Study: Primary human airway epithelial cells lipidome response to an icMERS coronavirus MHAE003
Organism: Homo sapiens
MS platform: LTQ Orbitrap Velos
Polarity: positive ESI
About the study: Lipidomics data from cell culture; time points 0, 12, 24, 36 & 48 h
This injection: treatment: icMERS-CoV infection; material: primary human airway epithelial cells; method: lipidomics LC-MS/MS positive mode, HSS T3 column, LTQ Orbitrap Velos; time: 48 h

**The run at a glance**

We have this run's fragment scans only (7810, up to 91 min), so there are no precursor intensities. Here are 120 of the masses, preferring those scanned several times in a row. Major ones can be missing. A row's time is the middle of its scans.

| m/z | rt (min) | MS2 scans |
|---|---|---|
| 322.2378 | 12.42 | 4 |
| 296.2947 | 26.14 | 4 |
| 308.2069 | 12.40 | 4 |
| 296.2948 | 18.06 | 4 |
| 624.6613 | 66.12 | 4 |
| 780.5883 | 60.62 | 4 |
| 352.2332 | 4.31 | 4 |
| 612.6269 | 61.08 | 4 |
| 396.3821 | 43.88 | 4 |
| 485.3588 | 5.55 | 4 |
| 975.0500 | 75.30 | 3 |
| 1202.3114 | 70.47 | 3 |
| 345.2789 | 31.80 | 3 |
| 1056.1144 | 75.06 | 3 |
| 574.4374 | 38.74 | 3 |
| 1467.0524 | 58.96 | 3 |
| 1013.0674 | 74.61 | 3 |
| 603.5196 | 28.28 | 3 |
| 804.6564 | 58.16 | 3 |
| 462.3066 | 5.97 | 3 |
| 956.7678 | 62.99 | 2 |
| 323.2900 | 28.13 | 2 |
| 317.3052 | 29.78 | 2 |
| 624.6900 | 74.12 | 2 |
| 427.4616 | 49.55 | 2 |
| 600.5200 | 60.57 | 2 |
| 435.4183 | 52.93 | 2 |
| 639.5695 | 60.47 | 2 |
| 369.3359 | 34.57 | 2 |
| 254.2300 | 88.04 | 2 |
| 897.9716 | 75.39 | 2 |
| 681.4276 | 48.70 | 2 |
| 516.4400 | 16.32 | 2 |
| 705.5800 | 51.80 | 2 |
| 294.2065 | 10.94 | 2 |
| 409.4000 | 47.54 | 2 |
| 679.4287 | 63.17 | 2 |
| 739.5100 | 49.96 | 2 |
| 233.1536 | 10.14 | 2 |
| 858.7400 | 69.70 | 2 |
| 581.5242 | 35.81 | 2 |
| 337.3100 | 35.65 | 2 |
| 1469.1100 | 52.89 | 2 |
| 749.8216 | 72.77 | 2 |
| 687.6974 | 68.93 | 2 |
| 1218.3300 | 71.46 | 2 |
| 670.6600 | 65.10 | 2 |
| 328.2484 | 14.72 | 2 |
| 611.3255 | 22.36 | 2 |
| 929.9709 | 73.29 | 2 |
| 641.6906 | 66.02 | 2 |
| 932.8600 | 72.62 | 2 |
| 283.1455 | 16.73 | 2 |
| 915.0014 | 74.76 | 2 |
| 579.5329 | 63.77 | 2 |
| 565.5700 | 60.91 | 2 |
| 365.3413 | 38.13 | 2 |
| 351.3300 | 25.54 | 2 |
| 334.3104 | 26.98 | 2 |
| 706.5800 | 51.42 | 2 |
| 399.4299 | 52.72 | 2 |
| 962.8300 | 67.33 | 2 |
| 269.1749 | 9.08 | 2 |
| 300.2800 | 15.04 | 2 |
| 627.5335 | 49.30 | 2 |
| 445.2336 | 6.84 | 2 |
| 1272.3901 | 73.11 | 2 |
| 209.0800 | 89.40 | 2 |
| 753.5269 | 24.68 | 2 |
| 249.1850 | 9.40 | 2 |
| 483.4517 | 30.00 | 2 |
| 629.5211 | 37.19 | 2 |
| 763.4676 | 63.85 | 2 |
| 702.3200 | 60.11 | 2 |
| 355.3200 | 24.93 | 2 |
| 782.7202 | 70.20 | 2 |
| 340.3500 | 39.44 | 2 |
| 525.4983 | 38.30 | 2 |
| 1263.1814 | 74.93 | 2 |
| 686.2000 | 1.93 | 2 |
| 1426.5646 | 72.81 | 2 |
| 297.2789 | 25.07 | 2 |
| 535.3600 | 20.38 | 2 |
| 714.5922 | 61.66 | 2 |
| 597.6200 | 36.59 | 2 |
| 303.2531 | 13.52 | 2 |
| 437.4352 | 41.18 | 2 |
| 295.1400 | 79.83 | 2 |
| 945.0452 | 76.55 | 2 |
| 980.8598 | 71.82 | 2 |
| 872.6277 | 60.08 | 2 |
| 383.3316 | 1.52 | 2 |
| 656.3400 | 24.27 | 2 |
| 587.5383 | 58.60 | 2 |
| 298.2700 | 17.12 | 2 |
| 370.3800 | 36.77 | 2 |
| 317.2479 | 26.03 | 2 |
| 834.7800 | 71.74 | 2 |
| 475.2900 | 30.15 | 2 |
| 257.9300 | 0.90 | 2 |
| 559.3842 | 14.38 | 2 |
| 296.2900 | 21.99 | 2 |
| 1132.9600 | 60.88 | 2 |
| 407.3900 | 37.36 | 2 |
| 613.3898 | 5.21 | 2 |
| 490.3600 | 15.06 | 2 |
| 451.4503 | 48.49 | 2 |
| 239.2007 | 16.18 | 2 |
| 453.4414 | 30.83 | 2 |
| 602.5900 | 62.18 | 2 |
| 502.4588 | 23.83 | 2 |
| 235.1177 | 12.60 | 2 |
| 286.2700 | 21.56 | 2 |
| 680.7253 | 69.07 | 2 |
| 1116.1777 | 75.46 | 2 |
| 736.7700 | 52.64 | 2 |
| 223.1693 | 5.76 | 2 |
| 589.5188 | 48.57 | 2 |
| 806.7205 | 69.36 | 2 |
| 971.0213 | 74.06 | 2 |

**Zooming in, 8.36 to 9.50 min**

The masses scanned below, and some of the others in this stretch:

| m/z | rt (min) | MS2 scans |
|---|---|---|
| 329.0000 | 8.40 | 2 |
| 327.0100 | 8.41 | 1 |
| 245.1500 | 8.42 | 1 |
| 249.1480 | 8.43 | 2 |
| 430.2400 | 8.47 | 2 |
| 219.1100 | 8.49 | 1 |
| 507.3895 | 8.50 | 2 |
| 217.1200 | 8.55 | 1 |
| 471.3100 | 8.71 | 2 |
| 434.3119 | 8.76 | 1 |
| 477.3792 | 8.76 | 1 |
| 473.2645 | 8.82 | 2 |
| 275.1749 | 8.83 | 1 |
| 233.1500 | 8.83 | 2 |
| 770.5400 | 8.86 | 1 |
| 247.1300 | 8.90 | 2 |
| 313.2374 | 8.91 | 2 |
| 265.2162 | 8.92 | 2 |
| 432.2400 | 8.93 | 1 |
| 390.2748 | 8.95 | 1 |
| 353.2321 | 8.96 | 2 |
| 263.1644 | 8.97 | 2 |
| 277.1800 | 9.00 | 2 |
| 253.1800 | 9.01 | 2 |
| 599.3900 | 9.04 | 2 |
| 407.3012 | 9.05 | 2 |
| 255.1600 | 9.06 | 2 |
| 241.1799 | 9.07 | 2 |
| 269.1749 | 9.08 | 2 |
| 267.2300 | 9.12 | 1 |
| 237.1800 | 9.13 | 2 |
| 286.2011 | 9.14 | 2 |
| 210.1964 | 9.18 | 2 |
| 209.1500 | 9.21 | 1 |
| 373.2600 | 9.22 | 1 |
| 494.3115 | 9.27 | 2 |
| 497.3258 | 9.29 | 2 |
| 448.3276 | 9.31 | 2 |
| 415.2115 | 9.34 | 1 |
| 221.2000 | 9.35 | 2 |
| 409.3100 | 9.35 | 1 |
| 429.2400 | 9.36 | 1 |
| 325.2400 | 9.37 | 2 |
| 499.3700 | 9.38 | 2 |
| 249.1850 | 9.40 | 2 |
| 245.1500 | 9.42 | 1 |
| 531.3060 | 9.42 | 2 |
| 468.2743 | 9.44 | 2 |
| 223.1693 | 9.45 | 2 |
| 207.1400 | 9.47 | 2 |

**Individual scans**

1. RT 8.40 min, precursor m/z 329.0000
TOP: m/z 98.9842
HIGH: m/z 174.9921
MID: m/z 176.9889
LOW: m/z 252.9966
Likely formula C10H14N2O4S2 ([M+K]+, ion C10H14KN2O4S2+).
Assigned peaks: 176.9889 C6H6KN2S+ (loss of C4H8O4S); 174.9921 C5H5NO4S+•; 98.9842 C2H4KO2+

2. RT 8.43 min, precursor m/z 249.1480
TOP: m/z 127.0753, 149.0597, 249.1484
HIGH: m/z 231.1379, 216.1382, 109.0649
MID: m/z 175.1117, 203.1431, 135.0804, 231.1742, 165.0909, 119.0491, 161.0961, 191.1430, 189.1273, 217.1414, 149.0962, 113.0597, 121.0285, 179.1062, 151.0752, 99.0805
Ion formula C15H21O3+; adduct and structure open.
Assigned peaks: 249.1484 C15H21O3+ precursor; 231.1379 C15H19O2+ (loss of H2O); 203.1431 C14H19O+ (loss of CH2O2); 191.1430 C13H19O+ (loss of C2H2O2); 189.1273 C13H17O+ (loss of C2H4O2); 179.1062 C11H15O2+ (loss of C4H6O); 175.1117 C12H15O+ (loss of C3H6O2); 165.0909 C10H13O2+ (loss of C5H8O); 161.0961 C11H13O+ (loss of C4H8O2); 151.0752 C9H11O2+ (loss of C6H10O); 149.0962 C10H13O+ (loss of C5H8O2); 149.0597 C9H9O2+ (loss of C6H12O); 135.0804 C9H11O+ (loss of C6H10O2); 127.0753 C7H11O2+ (loss of C8H10O); 121.0285 C7H5O2+ (loss of C8H16O); 119.0491 C8H7O+ (loss of C7H14O2); 113.0597 C6H9O2+ (loss of C9H12O); 109.0649 C7H9O+ (loss of C8H12O2); 99.0805 C6H11O+ (loss of C9H10O2)

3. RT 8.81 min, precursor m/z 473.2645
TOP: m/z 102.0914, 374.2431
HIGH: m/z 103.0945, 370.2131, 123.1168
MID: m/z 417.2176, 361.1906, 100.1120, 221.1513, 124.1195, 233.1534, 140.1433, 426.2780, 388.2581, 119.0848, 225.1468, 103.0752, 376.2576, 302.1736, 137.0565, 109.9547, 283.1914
Small ions: 140.1433 C9H18N+, 123.1168 C9H15+, 100.1120 C6H14N+. Formula: undetermined. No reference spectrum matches.

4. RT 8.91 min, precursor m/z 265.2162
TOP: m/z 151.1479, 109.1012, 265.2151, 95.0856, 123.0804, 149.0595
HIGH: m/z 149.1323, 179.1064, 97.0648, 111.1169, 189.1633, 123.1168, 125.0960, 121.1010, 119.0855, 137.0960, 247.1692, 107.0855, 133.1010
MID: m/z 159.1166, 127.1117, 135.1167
Ion formula C17H29O2+; adduct and structure open.
Assigned peaks: 265.2151 C17H29O2+ precursor; 189.1633 C14H21+ (loss of C3H8O2); 179.1064 C11H15O2+ (loss of C6H14); 151.1479 C11H19+ (loss of C6H10O2); 149.1323 C11H17+ (loss of C6H12O2); 137.0960 C9H13O+ (loss of C8H16O); 135.1167 C10H15+ (loss of C7H14O2); 133.1010 C10H13+ (loss of C7H16O2); 127.1117 C8H15O+ (loss of C9H14O); 125.0960 C8H13O+ (loss of C9H16O); 123.1168 C9H15+ (loss of C8H14O2); 123.0804 C8H11O+ (loss of C9H18O); 121.1010 C9H13+ (loss of C8H16O2); 119.0855 C9H11+ (loss of C8H18O2); 111.1169 C8H15+ (loss of C9H14O2); 109.1012 C8H13+ (loss of C9H16O2); 107.0855 C8H11+ (loss of C9H18O2); 97.0648 C6H9O+ (loss of C11H20O); 95.0856 C7H11+ (loss of C10H18O2)

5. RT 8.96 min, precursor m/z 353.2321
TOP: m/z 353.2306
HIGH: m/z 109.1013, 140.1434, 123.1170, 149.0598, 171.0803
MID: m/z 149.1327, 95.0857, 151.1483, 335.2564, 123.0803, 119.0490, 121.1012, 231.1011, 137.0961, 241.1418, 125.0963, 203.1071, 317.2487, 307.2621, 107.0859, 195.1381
Ion formula C20H33O5+; adduct and structure open.
Assigned peaks: 353.2306 C20H33O5+ precursor; 241.1418 C13H21O4+ (loss of C7H12O); 195.1381 C12H19O2+ (loss of C8H14O3); 171.0803 C12H11O+; 151.1483 C11H19+; 149.1327 C11H17+; 149.0598 C9H9O2+; 137.0961 C9H13O+; 125.0963 C8H13O+; 123.1170 C9H15+; 123.0803 C8H11O+; 121.1012 C9H13+; 119.0490 C8H7O+; 109.1013 C8H13+; 107.0859 C8H11+; 95.0857 C7H11+

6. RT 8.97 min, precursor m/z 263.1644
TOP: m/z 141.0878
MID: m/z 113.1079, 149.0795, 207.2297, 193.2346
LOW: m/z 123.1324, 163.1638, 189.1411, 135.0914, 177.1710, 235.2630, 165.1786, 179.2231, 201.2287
Ion formula C16H23O3+; adduct and structure open. A better scan would help confirm this. Some main peaks are unassigned, so the spectrum may be mixed.

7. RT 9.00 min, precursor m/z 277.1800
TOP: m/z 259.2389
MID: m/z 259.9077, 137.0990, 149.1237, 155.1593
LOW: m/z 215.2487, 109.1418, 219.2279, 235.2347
Ion formula C17H25O3+; adduct and structure open. A better scan would help confirm this. Some main peaks are unassigned, so the spectrum may be mixed.

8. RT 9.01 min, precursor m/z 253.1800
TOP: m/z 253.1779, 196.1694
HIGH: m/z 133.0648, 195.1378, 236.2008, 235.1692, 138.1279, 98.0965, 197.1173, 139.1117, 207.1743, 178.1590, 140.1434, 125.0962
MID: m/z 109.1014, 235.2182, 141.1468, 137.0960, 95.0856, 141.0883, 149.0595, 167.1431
Ion formula probably C15H25O3+. The call may need more than this one scan.
Assigned peaks: 253.1779 C15H25O3+ precursor; 235.1692 C15H23O2+ (loss of H2O); 207.1743 C14H23O+ (loss of CH2O2); 197.1173 C11H17O3+ (loss of C4H8); 195.1378 C12H19O2+ (loss of C3H6O); 167.1431 C11H19O+ (loss of C4H6O2); 139.1117 C9H15O+ (loss of C6H10O2); 137.0960 C9H13O+ (loss of C6H12O2); 133.0648 C9H9O+; 125.0962 C8H13O+ (loss of C7H12O2); 109.1014 C8H13+ (loss of C7H12O3); 95.0856 C7H11+ (loss of C8H14O3)

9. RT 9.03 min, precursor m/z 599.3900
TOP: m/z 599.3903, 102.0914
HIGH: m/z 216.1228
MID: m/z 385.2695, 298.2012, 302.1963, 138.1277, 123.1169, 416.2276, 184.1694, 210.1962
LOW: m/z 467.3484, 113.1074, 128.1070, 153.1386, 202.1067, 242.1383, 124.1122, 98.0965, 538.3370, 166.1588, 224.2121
Small ions: 138.1277 C9H16N+, 123.1169 C9H15+, 113.1074 C6H13N2+. Formula: undetermined. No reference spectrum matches.

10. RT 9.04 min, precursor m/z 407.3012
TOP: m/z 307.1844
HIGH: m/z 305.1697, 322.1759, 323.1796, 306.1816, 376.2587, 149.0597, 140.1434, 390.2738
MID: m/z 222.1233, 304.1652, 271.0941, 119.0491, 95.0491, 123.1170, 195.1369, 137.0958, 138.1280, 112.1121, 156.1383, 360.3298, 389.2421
Ion formula probably C22H39N4O3+. A better scan would help confirm this.

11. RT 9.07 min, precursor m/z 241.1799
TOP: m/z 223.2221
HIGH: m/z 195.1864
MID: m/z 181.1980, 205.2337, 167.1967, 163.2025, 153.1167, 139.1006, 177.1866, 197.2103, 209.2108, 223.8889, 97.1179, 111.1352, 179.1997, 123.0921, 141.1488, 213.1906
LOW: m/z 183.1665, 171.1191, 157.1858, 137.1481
Ion formula C14H25O3+; adduct and structure open. A better scan would help confirm this. Some main peaks are unassigned, so the spectrum may be mixed.

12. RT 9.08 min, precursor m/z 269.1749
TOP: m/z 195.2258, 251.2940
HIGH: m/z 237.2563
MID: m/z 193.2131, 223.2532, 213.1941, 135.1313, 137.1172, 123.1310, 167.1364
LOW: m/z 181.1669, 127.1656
Ion formula C15H25O4+; adduct and structure open. A better scan would help confirm this. Some main peaks are unassigned, so the spectrum may be mixed.

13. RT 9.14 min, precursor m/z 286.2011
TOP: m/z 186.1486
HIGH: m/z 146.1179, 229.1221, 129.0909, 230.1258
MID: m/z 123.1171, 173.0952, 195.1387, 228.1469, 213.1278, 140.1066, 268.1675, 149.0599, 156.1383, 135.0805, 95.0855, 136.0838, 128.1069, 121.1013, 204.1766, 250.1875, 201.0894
Ion formula probably C15H28NO4+.
Assigned peaks: 195.1387 C12H19O2+ (loss of C3H9NO2); 186.1486 C10H20NO2+ (loss of C5H8O2); 173.0952 C12H13O+; 156.1383 C9H18NO+ (loss of C6H10O3); 149.0599 C9H9O2+; 146.1179 C7H16NO2+ (loss of C8H12O2); 140.1066 C8H14NO+ (loss of C7H14O3); 135.0805 C9H11O+; 129.0909 C7H13O2+ (loss of C8H15NO2); 128.1069 C7H14NO+ (loss of C8H14O3); 123.1171 C9H15+ (loss of C6H13NO4); 121.1013 C9H13+ (loss of C6H15NO4); 95.0855 C7H11+ (loss of C8H17NO4)

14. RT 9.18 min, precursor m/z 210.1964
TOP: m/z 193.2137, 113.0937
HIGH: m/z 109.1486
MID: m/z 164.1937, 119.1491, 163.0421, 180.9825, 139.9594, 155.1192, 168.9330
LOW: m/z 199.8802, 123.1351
Ion formula C12H24N3+; adduct and structure open. A better scan would help confirm this. Some main peaks are unassigned, so the spectrum may be mixed.

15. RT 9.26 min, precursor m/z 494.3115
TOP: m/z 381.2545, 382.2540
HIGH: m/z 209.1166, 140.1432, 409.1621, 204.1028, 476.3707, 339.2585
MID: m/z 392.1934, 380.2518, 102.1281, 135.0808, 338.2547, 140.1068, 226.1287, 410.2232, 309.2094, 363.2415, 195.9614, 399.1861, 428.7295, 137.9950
Ion formula probably C27H44NO7+. A better scan would help confirm this.

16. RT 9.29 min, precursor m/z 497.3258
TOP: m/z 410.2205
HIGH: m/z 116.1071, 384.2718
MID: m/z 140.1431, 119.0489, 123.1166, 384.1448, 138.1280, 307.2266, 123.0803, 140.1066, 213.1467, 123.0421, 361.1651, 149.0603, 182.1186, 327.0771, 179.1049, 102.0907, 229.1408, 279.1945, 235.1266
Small ions: 140.1431 C9H18N+, 138.1280 C9H16N+, 123.1166 C9H15+. Formula: undetermined. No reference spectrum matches.

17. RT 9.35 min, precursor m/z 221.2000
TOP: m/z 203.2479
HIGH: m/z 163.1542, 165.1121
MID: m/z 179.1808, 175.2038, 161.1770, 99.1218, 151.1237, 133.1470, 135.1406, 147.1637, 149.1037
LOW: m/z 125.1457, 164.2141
Small ions: 161.1770 C7H21N4+, 151.1237 C9H15N2+. Formula: undetermined. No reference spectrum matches.

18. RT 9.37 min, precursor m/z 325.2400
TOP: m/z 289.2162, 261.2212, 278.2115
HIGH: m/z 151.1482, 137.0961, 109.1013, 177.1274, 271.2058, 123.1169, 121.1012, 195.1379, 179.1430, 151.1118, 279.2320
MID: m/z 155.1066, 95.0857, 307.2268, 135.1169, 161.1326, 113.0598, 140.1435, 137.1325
Small ions: 161.1326 C12H17+, 151.1482 C11H19+, 140.1435 C9H18N+, 137.1325 C10H17+, 135.1169 C10H15+, 123.1169 C9H15+, 121.1012 C9H13+, 109.1013 C8H13+, 95.0857 C7H11+. Formula: undetermined. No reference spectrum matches.

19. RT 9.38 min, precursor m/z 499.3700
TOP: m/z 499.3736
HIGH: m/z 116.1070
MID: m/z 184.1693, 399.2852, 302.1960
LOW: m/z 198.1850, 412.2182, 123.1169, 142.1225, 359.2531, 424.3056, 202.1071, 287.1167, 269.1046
Likely formula C27H50N2O6 ([M+H]+, ion C27H51N2O6+).
Assigned peaks: 499.3736 C27H51N2O6+ precursor; 399.2852 C21H39N2O5+ (loss of C6H12O); 359.2531 C18H35N2O5+ (loss of C9H16O); 302.1960 C15H28NO5+ (loss of C12H23NO); 198.1850 C12H24NO+; 184.1693 C11H22NO+; 142.1225 C8H16NO+; 123.1169 C9H15+; 116.1070 C6H14NO+

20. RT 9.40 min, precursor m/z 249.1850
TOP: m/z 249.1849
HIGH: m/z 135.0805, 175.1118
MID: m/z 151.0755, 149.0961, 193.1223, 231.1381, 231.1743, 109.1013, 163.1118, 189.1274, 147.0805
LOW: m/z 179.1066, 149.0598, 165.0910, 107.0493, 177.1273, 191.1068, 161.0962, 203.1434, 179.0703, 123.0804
Ion formula C16H25O2+; adduct and structure open.
Assigned peaks: 249.1849 C16H25O2+ precursor; 231.1743 C16H23O+ (loss of H2O); 203.1434 C14H19O+ (loss of C2H6O); 193.1223 C12H17O2+ (loss of C4H8); 191.1068 C12H15O2+ (loss of C4H10); 189.1274 C13H17O+ (loss of C3H8O); 179.1066 C11H15O2+ (loss of C5H10); 177.1273 C12H17O+ (loss of C4H8O); 175.1118 C12H15O+ (loss of C4H10O); 165.0910 C10H13O2+ (loss of C6H12); 163.1118 C11H15O+ (loss of C5H10O); 161.0962 C11H13O+ (loss of C5H12O); 151.0755 C9H11O2+ (loss of C7H14); 149.0961 C10H13O+ (loss of C6H12O); 149.0598 C9H9O2+ (loss of C7H16); 147.0805 C10H11O+ (loss of C6H14O); 135.0805 C9H11O+ (loss of C7H14O); 123.0804 C8H11O+ (loss of C8H14O); 109.1013 C8H13+ (loss of C8H12O2); 107.0493 C7H7O+ (loss of C9H18O)

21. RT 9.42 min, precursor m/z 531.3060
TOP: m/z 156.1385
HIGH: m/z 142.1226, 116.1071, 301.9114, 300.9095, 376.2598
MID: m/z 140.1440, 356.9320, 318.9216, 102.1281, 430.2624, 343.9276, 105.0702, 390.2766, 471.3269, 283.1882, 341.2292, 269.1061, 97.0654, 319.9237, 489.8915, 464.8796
Small ions: 140.1440 C9H18N+, 105.0702 C8H9+, 102.1281 C6H16N+, 97.0654 C6H9O+. Formula: undetermined. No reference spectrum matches.

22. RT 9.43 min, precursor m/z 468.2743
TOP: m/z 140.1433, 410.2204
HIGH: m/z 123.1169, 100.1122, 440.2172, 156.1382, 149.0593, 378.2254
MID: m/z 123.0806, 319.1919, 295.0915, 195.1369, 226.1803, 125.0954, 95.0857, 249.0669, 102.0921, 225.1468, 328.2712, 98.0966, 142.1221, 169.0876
Small ions: 140.1433 C9H18N+, 123.1169 C9H15+, 102.0921 C5H12NO+, 100.1122 C6H14N+, 98.0966 C6H12N+, 95.0857 C7H11+. Formula: undetermined. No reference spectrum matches.

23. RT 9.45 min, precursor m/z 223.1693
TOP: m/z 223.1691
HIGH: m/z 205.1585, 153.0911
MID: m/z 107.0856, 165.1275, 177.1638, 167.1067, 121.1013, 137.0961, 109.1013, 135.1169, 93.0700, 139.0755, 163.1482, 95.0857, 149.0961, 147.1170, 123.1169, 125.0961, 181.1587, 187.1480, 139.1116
Likely formula C14H22O2 ([M+H]+, ion C14H23O2+).
Assigned peaks: 223.1691 C14H23O2+ precursor; 205.1585 C14H21O+ (loss of H2O); 187.1480 C14H19+ (loss of 2 H2O); 181.1587 C12H21O+ (loss of C2H2O); 177.1638 C13H21+ (loss of CH2O2); 167.1067 C10H15O2+ (loss of C4H8); 165.1275 C11H17O+ (loss of C3H6O); 163.1482 C12H19+ (loss of C2H4O2); 153.0911 C9H13O2+ (loss of C5H10); 149.0961 C10H13O+ (loss of C4H10O); 147.1170 C11H15+ (loss of C3H8O2); 139.1116 C9H15O+ (loss of C5H8O); 139.0755 C8H11O2+ (loss of C6H12); 137.0961 C9H13O+ (loss of C5H10O); 135.1169 C10H15+ (loss of C4H8O2); 125.0961 C8H13O+ (loss of C6H10O); 123.1169 C9H15+ (loss of C5H8O2); 121.1013 C9H13+ (loss of C5H10O2); 109.1013 C8H13+ (loss of C6H10O2); 107.0856 C8H11+ (loss of C6H12O2); 95.0857 C7H11+ (loss of C7H12O2); 93.0700 C7H9+ (loss of C7H14O2)

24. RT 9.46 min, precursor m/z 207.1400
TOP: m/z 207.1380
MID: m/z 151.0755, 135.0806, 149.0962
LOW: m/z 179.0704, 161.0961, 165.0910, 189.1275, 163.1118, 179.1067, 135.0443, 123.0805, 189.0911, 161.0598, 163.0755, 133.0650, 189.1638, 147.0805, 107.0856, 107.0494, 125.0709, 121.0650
Likely formula C13H18O2 ([M+H]+, ion C13H19O2+).
Assigned peaks: 207.1380 C13H19O2+ precursor; 189.1275 C13H17O+ (loss of H2O); 179.1067 C11H15O2+ (loss of C2H4); 165.0910 C10H13O2+ (loss of C3H6); 163.1118 C11H15O+ (loss of C2H4O); 163.0755 C10H11O2+ (loss of C3H8); 161.0961 C11H13O+ (loss of C2H6O); 151.0755 C9H11O2+ (loss of C4H8); 149.0962 C10H13O+ (loss of C3H6O); 147.0805 C10H11O+ (loss of C3H8O); 135.0806 C9H11O+ (loss of C4H8O); 135.0443 C8H7O2+ (loss of C5H12); 133.0650 C9H9O+ (loss of C4H10O); 123.0805 C8H11O+ (loss of C5H8O); 121.0650 C8H9O+ (loss of C5H10O); 107.0856 C8H11+ (loss of C5H8O2); 107.0494 C7H7O+ (loss of C6H12O)

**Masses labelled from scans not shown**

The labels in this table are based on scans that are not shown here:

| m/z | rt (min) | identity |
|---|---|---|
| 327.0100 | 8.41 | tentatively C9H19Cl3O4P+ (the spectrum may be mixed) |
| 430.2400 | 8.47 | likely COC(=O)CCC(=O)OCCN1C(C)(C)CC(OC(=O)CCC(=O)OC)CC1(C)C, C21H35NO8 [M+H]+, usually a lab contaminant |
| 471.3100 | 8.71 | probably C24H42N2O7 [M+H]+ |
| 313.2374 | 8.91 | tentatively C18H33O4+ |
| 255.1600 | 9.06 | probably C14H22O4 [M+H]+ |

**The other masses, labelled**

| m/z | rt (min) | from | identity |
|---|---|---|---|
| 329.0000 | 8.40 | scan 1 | probably C10H14N2O4S2 [M+K]+ |
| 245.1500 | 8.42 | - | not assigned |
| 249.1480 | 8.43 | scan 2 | C15H21O3+ |
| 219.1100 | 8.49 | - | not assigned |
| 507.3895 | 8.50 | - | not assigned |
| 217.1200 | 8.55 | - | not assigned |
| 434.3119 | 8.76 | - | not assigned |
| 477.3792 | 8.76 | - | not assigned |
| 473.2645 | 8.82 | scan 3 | not assigned |
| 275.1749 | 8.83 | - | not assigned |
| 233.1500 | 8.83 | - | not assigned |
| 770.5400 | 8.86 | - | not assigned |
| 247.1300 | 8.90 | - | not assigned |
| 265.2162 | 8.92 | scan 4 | C17H29O2+ |
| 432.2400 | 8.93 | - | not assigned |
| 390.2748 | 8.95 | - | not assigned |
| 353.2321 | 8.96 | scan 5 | C20H33O5+ |
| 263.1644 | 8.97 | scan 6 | probably C16H23O3+ (the spectrum may be mixed) |
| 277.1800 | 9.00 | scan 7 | probably C17H25O3+ (the spectrum may be mixed) |
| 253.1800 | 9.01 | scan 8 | tentatively C15H25O3+ |
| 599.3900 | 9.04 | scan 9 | not assigned |
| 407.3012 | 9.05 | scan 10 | tentatively C22H39N4O3+ |
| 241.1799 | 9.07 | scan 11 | probably C14H25O3+ (the spectrum may be mixed) |
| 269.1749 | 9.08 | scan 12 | probably C15H25O4+ (the spectrum may be mixed) |
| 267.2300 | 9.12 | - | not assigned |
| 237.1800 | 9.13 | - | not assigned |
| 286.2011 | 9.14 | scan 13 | tentatively C15H28NO4+ |
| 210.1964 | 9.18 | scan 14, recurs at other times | probably C12H24N3+ (the spectrum may be mixed) (perhaps background, or a peak's tail) |
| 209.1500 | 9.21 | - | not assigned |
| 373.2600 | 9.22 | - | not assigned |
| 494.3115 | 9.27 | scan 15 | tentatively C27H44NO7+ |
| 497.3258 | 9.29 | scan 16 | not assigned |
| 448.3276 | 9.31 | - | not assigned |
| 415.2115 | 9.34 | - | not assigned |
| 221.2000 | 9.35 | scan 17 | not assigned |
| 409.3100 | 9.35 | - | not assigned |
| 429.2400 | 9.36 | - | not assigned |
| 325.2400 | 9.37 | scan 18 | not assigned |
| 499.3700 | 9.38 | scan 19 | probably C27H50N2O6 [M+H]+ |
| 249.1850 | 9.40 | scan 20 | C16H25O2+ |
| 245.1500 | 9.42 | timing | probably [M+Na]+ of the molecule that gives 223.1693 (C14H22O2) |
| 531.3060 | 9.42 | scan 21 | not assigned |
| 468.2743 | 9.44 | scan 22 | not assigned |
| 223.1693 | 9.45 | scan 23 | probably C14H22O2 [M+H]+ |
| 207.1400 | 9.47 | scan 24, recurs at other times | probably C13H18O2 [M+H]+ (perhaps background, or a peak's tail) |

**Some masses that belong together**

- At 9.45 min, 2 masses probably come from one molecule, C14H22O2: 223.1693 [M+H]+ and 245.1500 [M+Na]+.